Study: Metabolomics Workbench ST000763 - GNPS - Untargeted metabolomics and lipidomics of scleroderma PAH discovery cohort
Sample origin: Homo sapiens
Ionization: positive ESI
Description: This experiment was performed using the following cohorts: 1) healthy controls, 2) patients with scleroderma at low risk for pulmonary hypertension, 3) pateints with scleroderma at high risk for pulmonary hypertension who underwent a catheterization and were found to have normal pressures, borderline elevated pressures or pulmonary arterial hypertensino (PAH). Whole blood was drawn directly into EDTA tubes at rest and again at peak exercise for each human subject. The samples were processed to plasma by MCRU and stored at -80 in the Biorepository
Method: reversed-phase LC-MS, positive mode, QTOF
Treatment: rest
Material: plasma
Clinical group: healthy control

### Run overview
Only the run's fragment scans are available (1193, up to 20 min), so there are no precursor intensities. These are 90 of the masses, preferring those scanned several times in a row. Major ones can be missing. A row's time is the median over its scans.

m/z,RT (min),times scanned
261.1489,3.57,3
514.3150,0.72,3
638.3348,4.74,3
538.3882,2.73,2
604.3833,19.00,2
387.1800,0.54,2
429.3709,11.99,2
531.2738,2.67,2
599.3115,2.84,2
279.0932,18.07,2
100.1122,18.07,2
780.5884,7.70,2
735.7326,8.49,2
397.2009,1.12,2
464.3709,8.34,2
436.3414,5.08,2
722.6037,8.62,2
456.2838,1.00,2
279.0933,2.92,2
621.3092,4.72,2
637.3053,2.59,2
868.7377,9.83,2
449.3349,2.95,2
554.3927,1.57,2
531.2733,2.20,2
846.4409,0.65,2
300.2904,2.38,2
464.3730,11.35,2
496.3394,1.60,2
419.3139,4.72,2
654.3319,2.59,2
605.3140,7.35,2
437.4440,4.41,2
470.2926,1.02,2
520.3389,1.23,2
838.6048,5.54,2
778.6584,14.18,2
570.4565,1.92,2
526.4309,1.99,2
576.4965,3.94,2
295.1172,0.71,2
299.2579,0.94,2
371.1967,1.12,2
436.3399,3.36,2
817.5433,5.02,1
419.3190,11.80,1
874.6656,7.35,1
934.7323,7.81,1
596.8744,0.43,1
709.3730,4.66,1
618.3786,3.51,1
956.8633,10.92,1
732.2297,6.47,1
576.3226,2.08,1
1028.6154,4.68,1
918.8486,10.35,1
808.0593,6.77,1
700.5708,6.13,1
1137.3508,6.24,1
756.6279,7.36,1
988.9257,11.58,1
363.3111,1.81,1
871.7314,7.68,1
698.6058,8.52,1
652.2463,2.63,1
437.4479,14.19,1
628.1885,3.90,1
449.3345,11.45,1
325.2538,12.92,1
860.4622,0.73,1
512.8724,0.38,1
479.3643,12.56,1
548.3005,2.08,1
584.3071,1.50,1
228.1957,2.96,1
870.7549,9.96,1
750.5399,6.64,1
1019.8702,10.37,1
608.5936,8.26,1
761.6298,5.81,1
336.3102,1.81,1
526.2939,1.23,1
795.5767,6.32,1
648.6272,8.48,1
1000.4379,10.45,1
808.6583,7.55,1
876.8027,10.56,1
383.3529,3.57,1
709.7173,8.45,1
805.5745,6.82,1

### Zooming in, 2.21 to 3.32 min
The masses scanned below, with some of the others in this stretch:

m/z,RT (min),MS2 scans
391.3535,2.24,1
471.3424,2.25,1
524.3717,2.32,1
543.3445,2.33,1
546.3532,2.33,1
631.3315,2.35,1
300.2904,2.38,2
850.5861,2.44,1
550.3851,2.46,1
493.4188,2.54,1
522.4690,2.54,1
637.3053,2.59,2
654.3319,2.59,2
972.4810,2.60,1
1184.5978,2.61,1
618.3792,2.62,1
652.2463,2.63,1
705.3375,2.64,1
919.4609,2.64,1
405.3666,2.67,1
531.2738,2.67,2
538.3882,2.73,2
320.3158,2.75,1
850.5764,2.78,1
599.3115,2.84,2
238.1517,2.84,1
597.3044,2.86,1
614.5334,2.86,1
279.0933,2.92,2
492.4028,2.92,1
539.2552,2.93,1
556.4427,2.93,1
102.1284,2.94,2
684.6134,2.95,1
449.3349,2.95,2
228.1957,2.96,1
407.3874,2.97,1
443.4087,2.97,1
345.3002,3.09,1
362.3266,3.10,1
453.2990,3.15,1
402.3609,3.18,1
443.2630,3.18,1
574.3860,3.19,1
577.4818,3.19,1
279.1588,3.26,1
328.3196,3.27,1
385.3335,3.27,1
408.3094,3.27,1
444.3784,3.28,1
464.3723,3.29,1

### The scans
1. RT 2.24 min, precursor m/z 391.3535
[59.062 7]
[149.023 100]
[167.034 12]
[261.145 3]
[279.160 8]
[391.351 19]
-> The ion is C21H47N2O4+. Another ion of the same compound would help confirm this.

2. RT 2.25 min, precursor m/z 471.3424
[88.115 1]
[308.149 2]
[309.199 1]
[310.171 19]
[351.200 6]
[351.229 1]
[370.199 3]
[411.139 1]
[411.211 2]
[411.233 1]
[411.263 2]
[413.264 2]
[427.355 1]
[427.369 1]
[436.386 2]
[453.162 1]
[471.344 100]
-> The ion is C28H48NaO4+. Another ion of the same compound would help confirm this.

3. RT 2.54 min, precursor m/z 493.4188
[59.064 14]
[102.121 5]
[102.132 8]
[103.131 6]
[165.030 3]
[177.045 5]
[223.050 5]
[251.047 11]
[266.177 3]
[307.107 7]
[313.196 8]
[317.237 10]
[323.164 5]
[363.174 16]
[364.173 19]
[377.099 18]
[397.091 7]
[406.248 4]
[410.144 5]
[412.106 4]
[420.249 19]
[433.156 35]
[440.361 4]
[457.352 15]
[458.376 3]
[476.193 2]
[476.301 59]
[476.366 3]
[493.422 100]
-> Ion formula probably C26H57N2O6+. Another ion of the same compound would help confirm this.

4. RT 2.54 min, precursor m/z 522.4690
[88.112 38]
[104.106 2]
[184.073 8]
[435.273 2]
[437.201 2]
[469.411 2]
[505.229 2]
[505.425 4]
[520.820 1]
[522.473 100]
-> Low-mass fragments fit 88.112 C5H14N+. Formula candidates: C36H60NO+, score 0.42.

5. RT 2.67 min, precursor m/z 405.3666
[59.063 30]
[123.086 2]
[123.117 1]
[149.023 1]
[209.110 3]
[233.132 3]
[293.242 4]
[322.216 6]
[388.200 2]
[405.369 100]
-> Ion formula probably C22H49N2O4+. Another ion of the same compound would help confirm this.

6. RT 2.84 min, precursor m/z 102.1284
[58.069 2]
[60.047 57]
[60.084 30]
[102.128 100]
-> Ion formula probably C6H16N+.

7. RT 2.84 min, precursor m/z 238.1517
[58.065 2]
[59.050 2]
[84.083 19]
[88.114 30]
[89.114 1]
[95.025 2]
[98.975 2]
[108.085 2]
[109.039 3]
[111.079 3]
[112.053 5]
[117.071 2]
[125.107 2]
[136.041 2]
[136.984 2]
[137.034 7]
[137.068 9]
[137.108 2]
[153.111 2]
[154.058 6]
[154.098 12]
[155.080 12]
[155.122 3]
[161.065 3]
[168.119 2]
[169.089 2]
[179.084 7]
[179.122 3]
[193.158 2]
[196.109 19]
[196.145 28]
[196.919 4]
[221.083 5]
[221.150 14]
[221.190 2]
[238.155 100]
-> Low-mass fragments fit 125.107 C7H13N2+, 59.050 C3H7O+, 58.065 C3H8N+.

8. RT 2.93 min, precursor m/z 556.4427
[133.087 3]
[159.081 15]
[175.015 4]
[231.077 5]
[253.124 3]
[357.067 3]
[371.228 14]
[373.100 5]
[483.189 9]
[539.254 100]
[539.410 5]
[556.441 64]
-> Ion formula probably C28H62NO9+.

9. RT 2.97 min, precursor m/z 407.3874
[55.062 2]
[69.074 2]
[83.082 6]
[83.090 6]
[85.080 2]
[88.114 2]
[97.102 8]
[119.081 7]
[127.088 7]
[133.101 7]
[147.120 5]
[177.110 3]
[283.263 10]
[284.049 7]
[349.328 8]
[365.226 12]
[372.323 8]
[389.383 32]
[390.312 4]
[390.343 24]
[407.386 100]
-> Ion formula probably C27H51O2+. Possibly formed in the source.

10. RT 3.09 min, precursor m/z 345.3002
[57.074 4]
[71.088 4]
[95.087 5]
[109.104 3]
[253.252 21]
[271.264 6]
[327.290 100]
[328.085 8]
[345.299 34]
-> The ion is C20H41O4+. Likely class: Glycerolipids.
Assigned peaks: m/z 345.299 C20H41O4+ precursor | m/z 327.290 C20H39O3+ | m/z 271.264 C17H35O2+ | m/z 253.252 C17H33O+ | m/z 95.087 C7H11+

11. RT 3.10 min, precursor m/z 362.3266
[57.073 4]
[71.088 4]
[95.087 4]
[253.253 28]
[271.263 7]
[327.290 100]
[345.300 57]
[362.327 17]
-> Likely the lipid MG 17:0 (C20H40O4, [M+NH4]+).
Assigned peaks: m/z 362.327 C20H44NO4+ precursor | m/z 345.300 C20H41O4+ | m/z 327.290 C20H39O3+ | m/z 271.263 C17H35O2+ | m/z 253.253 C17H33O+

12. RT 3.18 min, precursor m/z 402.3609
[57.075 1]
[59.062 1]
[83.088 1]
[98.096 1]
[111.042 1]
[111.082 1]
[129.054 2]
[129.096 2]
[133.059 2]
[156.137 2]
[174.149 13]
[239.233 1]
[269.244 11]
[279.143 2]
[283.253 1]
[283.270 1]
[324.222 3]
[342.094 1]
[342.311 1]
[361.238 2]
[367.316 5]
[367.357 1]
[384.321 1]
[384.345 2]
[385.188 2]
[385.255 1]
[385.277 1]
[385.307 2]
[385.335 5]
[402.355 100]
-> Ion formula probably C23H48NO4+. A better scan would help confirm this.

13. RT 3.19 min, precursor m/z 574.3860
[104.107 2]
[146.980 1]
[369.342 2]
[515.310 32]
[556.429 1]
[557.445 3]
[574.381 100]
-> C28H58NNaO7P+; most likely C28H58NO7P as [M+Na]+. No structure assigned. Likely class: Glycerophospholipids.
Assigned peaks: m/z 574.381 C28H58NNaO7P+ precursor | m/z 515.310 C25H49NaO7P+ | m/z 104.107 C5H14NO+

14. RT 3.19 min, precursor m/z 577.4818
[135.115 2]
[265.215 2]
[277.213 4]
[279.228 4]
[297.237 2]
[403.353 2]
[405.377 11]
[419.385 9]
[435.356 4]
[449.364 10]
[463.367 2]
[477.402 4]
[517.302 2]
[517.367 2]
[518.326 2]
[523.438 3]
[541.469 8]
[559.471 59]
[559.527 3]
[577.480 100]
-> C36H65O5+; most likely C36H64O5 as [M+H]+. No structure assigned.
Assigned peaks: m/z 577.480 C36H65O5+ precursor | m/z 559.471 C36H63O4+ | m/z 523.438 C32H59O5+ | m/z 449.364 C28H49O4+

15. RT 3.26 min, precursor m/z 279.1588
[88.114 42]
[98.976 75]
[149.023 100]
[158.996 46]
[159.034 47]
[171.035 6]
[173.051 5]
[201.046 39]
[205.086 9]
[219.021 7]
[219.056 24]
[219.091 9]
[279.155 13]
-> Ion formula probably C16H23O4+. Possibly formed in the source. Some main peaks are unassigned, so the spectrum may be mixed.

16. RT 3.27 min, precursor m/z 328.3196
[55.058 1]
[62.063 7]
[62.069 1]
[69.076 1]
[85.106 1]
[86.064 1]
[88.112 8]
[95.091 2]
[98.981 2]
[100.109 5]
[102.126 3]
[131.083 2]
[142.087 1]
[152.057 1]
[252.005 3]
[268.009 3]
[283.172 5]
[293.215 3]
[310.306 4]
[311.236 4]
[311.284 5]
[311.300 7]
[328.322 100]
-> [M+H]+ of C20H41NO2; a weak lead is NAE 18:0, CCCCCCCCCCCCCCCCCC(=O)NCCO or something close to it.

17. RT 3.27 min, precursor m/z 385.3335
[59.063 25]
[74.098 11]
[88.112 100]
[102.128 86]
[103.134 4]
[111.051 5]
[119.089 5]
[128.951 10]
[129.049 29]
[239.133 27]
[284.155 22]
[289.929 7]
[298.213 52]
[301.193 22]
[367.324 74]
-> Mass differences fit H2O to 367.324. Low-mass fragments fit 102.128 C6H16N+, 88.112 C5H14N+.

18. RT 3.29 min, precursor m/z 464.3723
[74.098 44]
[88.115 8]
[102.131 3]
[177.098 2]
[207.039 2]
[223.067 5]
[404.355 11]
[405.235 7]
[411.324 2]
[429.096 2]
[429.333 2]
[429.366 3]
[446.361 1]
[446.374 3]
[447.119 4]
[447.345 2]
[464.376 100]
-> Ion formula probably C28H50NO4+.

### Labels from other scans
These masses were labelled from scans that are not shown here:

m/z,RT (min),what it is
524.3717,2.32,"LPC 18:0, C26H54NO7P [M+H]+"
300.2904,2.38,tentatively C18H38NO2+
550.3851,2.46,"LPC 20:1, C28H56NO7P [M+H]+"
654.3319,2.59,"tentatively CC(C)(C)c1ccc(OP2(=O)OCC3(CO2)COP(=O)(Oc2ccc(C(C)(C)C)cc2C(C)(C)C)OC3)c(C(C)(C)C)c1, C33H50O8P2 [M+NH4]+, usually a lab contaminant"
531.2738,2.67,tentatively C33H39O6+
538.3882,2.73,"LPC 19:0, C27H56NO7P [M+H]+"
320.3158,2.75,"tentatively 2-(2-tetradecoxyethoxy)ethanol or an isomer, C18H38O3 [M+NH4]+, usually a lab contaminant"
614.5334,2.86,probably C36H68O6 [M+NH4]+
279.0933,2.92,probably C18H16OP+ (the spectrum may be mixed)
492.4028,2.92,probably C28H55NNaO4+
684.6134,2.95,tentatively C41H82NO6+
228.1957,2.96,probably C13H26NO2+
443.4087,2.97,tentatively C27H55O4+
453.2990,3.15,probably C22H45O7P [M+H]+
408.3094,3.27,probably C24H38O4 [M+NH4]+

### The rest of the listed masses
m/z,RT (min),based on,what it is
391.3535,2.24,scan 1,probably C21H47N2O4+
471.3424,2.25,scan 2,probably C28H48NaO4+
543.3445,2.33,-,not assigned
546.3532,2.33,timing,probably [M+Na]+ of the molecule that gives 524.3717 (LPC 18:0)
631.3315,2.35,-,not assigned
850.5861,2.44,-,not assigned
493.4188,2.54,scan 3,tentatively C26H57N2O6+
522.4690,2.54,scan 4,not assigned
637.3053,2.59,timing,"probably [M+H]+ of the molecule that gives 654.3319 (C33H50O8P2), usually a lab contaminant"
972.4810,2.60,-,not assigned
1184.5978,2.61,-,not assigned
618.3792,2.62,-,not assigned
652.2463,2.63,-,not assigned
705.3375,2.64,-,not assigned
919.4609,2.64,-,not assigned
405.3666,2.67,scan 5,tentatively C22H49N2O4+
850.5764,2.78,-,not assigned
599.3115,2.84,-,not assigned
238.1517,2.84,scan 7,not assigned
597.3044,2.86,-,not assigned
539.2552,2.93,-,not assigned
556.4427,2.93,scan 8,tentatively C28H62NO9+
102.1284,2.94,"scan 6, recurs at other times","tentatively C6H16N+ (perhaps background, or a peak's tail)"
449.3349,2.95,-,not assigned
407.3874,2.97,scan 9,tentatively C27H51O2+
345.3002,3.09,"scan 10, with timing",probably [M+H]+ of the molecule that gives 362.3266 (likely MG 17:0)
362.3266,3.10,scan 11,"likely MG 17:0, C20H40O4 [M+NH4]+"
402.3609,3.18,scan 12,tentatively C23H48NO4+
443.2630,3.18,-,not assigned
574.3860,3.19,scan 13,probably C28H58NO7P [M+Na]+
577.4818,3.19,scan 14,probably C36H64O5 [M+H]+
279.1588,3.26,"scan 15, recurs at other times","tentatively C16H23O4+ (the spectrum may be mixed) (perhaps background, or a peak's tail)"
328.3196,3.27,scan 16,"tentatively NAE 18:0 or an isomer, C20H41NO2 [M+H]+"
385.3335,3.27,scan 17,not assigned
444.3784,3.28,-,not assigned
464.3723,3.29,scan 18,tentatively C28H50NO4+

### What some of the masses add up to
- At 2.32 min, 2 masses probably come from one molecule, LPC 18:0 (C26H54NO7P): 524.3717 [M+H]+ and 546.3532 [M+Na]+.
- At 2.59 min, 2 masses probably come from one molecule, tentatively CC(C)(C)c1ccc(OP2(=O)OCC3(CO2)COP(=O)(Oc2ccc(C(C)(C)C)cc2C(C)(C)C)OC3)c(C(C)(C)C)c1 (C33H50O8P2), usually a lab contaminant: 654.3319 [M+NH4]+ and 637.3053 [M+H]+.
- At 3.10 min, 2 masses probably come from one molecule, likely MG 17:0 (C20H40O4): 362.3266 [M+NH4]+ and 345.3002 [M+H]+.